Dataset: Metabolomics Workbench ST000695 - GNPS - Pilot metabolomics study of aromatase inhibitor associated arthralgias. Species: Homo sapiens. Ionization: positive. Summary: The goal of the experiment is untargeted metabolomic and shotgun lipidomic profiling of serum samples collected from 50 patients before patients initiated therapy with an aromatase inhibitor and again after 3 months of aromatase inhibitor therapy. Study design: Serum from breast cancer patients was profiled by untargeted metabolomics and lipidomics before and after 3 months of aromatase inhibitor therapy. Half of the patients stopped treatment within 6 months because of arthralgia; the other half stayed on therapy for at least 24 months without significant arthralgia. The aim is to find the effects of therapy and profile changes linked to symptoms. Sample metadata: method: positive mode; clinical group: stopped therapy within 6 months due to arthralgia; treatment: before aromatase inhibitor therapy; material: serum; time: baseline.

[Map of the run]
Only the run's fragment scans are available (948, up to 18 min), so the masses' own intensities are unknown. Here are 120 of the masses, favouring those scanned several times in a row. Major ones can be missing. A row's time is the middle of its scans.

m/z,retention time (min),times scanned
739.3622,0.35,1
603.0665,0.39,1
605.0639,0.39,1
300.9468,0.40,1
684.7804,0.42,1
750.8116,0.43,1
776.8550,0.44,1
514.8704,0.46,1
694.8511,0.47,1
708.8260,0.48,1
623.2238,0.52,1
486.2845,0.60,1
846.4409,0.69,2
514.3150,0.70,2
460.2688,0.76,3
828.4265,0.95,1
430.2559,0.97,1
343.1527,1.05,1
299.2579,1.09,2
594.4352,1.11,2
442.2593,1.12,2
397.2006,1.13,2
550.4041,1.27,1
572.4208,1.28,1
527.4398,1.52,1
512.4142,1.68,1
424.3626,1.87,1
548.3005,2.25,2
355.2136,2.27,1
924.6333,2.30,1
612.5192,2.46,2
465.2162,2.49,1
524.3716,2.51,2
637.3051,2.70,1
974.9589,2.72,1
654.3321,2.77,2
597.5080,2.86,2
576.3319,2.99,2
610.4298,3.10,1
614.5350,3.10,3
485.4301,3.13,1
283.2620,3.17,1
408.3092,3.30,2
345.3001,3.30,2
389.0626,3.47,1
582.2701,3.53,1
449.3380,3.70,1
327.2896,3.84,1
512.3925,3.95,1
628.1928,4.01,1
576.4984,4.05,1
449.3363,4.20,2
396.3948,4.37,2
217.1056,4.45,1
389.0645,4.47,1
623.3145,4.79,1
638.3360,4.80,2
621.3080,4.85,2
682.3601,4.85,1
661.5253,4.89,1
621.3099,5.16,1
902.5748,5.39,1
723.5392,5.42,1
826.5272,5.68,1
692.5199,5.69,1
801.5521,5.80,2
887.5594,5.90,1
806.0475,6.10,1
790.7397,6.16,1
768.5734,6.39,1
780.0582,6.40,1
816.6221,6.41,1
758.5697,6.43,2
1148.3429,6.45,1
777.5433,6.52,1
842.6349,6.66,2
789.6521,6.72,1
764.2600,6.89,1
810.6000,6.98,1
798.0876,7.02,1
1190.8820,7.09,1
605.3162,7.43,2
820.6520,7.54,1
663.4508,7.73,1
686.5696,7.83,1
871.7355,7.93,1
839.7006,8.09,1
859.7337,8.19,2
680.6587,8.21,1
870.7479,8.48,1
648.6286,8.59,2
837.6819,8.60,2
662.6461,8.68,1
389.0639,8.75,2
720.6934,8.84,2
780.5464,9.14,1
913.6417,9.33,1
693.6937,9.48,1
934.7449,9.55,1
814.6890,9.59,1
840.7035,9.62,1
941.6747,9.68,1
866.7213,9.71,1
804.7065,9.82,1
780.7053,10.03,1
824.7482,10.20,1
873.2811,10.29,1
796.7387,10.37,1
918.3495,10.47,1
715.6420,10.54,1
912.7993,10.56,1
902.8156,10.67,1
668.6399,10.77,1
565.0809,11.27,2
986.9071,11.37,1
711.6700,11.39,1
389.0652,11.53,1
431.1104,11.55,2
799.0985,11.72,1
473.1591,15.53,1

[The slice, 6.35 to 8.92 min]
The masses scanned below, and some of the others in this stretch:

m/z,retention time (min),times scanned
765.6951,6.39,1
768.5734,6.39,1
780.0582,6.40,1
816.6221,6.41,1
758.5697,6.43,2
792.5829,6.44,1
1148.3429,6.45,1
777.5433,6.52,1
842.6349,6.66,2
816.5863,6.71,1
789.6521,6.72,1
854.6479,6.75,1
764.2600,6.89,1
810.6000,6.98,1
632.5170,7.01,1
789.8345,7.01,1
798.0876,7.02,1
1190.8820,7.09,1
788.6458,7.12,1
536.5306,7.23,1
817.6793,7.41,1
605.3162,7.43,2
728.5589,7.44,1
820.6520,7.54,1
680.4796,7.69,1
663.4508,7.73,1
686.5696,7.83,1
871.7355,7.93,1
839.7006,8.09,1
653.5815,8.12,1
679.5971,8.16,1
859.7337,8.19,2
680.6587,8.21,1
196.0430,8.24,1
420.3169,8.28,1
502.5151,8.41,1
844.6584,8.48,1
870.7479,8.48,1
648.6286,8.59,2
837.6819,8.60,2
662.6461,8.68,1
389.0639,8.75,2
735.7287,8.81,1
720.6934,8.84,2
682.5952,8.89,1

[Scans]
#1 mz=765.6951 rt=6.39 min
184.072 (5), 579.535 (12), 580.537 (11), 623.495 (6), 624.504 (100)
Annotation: Ion formula probably C48H93O6+.

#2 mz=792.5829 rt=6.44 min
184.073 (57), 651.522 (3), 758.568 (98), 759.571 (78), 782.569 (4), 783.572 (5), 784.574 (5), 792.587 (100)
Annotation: Ion formula C46H83NO7P+; adduct and structure open.

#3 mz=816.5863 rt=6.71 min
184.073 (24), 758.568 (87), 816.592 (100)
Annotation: Ion formula C48H83NO7P+; adduct and structure open. This scan alone may not settle the call.

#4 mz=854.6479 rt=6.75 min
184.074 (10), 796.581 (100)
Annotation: Tentatively Diisononyl phthalate, CC(C)CCCCCCOC(=O)c1ccccc1C(=O)OCCCCCCC(C)C or a related isomer (C26H42O4, [2M+NH4]+). Another ion of the same compound would help confirm this. Estimated probability 0.54.
Peak formulas, by exact mass: 796.581: C49H80O8+•

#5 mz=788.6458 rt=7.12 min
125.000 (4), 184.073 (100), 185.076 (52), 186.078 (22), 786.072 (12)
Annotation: Ion C45H91NO7P+, likely [M+H]+ of C45H90NO7P; structure open. Estimated probability 0.79. Likely class: Glycerophospholipids. This scan alone may not settle the call.
Peak formulas, by exact mass: 184.073: C5H15NO4P+ | 125.000: C2H6O4P+

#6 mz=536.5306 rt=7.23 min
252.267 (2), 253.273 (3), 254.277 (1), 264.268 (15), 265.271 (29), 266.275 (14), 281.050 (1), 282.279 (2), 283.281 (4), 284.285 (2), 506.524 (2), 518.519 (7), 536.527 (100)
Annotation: Ion formula probably C35H68NO2+. What was isolated is the M+2 isotope of that ion.

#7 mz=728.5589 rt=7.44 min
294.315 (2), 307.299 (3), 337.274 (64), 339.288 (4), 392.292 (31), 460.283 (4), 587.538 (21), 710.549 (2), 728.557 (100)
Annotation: Tentatively the lipid PE O-36:3 (C41H78NO7P, [M+H]+). Estimated probability 0.52.
Peak formulas, by exact mass: 728.557: C41H79NO7P+ precursor | 587.538: C39H71O3+ | 460.283: C23H43NO6P+ | 392.292: C20H43NO4P+ | 339.288: C21H39O3+ | 337.274: C21H37O3+ | 307.299: C21H39O+

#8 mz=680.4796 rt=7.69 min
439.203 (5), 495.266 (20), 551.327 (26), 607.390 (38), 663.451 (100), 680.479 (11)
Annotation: [M+NH4]+ of C42H63O4P; probably Tris(2,4-di-tert-butylphenyl)phosphate, CC(C)(C)c1ccc(OP(=O)(Oc2ccc(C(C)(C)C)cc2C(C)(C)C)Oc2ccc(C(C)(C)C)cc2C(C)(C)C)c(C(C)(C)C)c1 or a near isomer. Estimated probability 0.78.
Peak formulas, by exact mass: 680.479: C42H67NO4P+ precursor | 663.451: C42H64O4P+ loss of NH3 | 607.390: C38H56O4P+ loss of C4H11N | 551.327: C34H48O4P+ | 495.266: C30H40O4P+ | 439.203: C26H32O4P+
Candidates for C42H63O4P [M+NH4]+, with the chance of each: Tris(2,4-di-tert-butylphenyl)phosphate, CC(C)(C)c1ccc(OP(=O)(Oc2ccc(C(C)(C)C)cc2C(C)(C)C)Oc2ccc(C(C)(C)C)cc2C(C)(C)C)c(C(C)(C)C)c1: 0.37 | tris(3,5-ditert-butylphenyl) phosphate, CC(C)(C)c1cc(OP(=O)(Oc2cc(C(C)(C)C)cc(C(C)(C)C)c2)Oc2cc(C(C)(C)C)cc(C(C)(C)C)c2)cc(C(C)(C)C)c1: 0.04 | something else: 0.59

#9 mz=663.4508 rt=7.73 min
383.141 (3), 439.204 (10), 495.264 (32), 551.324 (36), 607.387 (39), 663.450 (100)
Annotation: Comes out with scan 8, and together they fit one molecule, C42H63O4P, as [M+NH4]+ there and [M+H]+ here. That would make the ion C42H64O4P+.

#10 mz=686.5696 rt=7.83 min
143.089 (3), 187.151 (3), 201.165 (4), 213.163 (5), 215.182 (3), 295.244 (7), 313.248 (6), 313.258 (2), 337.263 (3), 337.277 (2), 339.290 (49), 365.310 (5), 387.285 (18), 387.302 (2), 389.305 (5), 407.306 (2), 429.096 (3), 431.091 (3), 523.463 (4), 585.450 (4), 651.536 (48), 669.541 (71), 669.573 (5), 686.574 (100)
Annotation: Ion formula C43H76NO5+; adduct and structure open. Estimated probability 1.00. Likely class: Glycerolipids.
Peak formulas, by exact mass: 686.574: C43H76NO5+ precursor | 651.536: C43H71O4+ loss of H2O + NH3 | 585.450: C37H61O5+ | 389.305: C25H41O3+ | 339.290: C21H39O3+ | 295.244: C22H31+ | 213.163: C16H21+ | 201.165: C15H21+

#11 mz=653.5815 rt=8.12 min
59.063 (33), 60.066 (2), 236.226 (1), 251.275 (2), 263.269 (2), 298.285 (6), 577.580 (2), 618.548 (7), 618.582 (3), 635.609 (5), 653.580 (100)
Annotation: Ion formula probably C39H77N2O5+. Another ion of the same compound would help confirm this.

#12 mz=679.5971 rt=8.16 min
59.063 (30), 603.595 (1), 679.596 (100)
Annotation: Ion formula probably C41H79N2O5+. Another ion of the same compound would help confirm this.

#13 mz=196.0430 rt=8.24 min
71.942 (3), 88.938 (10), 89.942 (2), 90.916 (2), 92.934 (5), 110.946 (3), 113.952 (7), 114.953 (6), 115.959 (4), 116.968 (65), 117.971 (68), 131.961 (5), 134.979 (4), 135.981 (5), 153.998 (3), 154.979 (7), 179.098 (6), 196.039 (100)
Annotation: Likely inorganic or metal-containing ion. Estimated probability 0.80.

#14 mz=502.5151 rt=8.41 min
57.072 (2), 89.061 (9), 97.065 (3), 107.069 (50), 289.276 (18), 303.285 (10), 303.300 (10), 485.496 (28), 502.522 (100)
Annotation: Ion formula probably C31H68NO3+. Estimated probability 0.58.
Peak formulas, by exact mass: 502.522: C31H68NO3+ precursor | 485.496: C31H65O3+ loss of NH3 | 289.276: C17H37O3+ | 107.069: C4H11O3+ | 97.065: C6H9O+
Candidates for C31H64O3 [M+NH4]+, with the chance of each: CCCCCCCCCCCCCCCCCCCCCCCCCCCOCCOCCO (in silico): 0.11 | CCCCCCCCCCCCCCOCCOCCOCCCCCCCCCCCCC (in silico): 0.03 | something else: 0.86

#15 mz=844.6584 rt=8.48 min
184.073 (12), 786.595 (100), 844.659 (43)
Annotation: Ion formula probably C48H93NO8P+. What was isolated is the M+2 isotope of that ion.

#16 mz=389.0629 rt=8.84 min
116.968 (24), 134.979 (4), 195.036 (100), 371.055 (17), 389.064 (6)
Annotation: Possibly a dimer of the ion at 195.036. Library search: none. No formula scored well. Losses from the precursor: H2O to 371.055.

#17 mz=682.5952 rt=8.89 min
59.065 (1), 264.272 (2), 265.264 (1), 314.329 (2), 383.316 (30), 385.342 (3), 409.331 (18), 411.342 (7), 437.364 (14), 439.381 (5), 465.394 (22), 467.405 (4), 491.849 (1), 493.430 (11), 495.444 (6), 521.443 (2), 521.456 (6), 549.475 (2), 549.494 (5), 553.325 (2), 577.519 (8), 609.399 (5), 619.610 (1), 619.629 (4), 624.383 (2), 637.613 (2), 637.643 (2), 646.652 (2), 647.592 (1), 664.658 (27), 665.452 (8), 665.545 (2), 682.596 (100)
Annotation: triacylglycerol; TG 38:1; C41H76O6; [M+NH4]+.
Peak formulas, by exact mass: 682.596: C41H80NO6+ precursor | 577.519: C37H69O4+ | 549.494: C38H63NO+• | 521.456: C33H61O4+ | 495.444: C31H59O4+ | 465.394: C29H53O4+ | 439.381: C27H51O4+ | 437.364: C27H49O4+ | 409.331: C25H45O4+ | 383.316: C23H43O4+

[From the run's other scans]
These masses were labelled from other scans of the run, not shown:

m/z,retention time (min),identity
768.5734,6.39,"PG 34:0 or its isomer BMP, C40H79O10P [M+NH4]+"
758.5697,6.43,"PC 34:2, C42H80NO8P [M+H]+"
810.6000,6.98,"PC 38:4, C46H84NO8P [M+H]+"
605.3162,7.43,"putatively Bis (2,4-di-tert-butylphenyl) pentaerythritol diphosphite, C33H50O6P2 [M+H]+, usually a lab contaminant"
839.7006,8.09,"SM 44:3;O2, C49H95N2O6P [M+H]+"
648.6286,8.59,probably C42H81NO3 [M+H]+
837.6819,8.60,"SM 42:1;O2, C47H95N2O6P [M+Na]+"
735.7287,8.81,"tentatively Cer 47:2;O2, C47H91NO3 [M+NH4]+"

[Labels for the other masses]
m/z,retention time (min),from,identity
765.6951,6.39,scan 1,tentatively C48H93O6+
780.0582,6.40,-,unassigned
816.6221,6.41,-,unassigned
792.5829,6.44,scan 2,probably C46H83NO7P+
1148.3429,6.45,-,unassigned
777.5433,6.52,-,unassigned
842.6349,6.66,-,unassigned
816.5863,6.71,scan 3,probably C48H83NO7P+
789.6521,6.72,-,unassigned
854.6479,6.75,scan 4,"tentatively Diisononyl phthalate or an isomer, C26H42O4 [2M+NH4]+, usually a lab contaminant"
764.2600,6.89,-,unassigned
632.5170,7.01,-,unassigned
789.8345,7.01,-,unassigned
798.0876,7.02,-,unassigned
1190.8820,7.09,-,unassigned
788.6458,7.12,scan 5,probably C45H90NO7P [M+H]+
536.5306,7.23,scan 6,perhaps an isotope peak of C35H68NO2+
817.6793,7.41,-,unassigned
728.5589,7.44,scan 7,"tentatively PE O-36:3, C41H78NO7P [M+H]+"
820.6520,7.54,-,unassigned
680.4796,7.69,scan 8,"likely Tris(2,4-di-tert-butylphenyl)phosphate or an isomer, C42H63O4P [M+NH4]+, usually a lab contaminant"
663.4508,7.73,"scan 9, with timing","probably [M+H]+ of the molecule that gives 680.4796 (likely Tris(2,4-di-tert-butylphenyl)phosphate or an isomer), usually a lab contaminant"
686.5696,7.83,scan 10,C43H76NO5+
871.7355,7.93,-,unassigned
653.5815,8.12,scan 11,tentatively C39H77N2O5+
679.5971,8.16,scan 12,tentatively C41H79N2O5+
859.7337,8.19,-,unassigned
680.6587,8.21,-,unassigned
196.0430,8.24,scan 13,probably an inorganic or metal-containing ion
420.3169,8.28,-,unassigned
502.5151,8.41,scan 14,tentatively C31H68NO3+
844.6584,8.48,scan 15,perhaps an isotope peak of C48H93NO8P+
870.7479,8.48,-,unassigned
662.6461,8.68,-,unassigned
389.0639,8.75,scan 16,unassigned
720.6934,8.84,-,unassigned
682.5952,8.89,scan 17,"TG 38:1, C41H76O6 [M+NH4]+"

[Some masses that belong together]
- At 7.69 min, 2 masses probably come from one molecule, likely Tris(2,4-di-tert-butylphenyl)phosphate or an isomer (C42H63O4P), usually a lab contaminant: 680.4796 [M+NH4]+ and 663.4508 [M+H]+.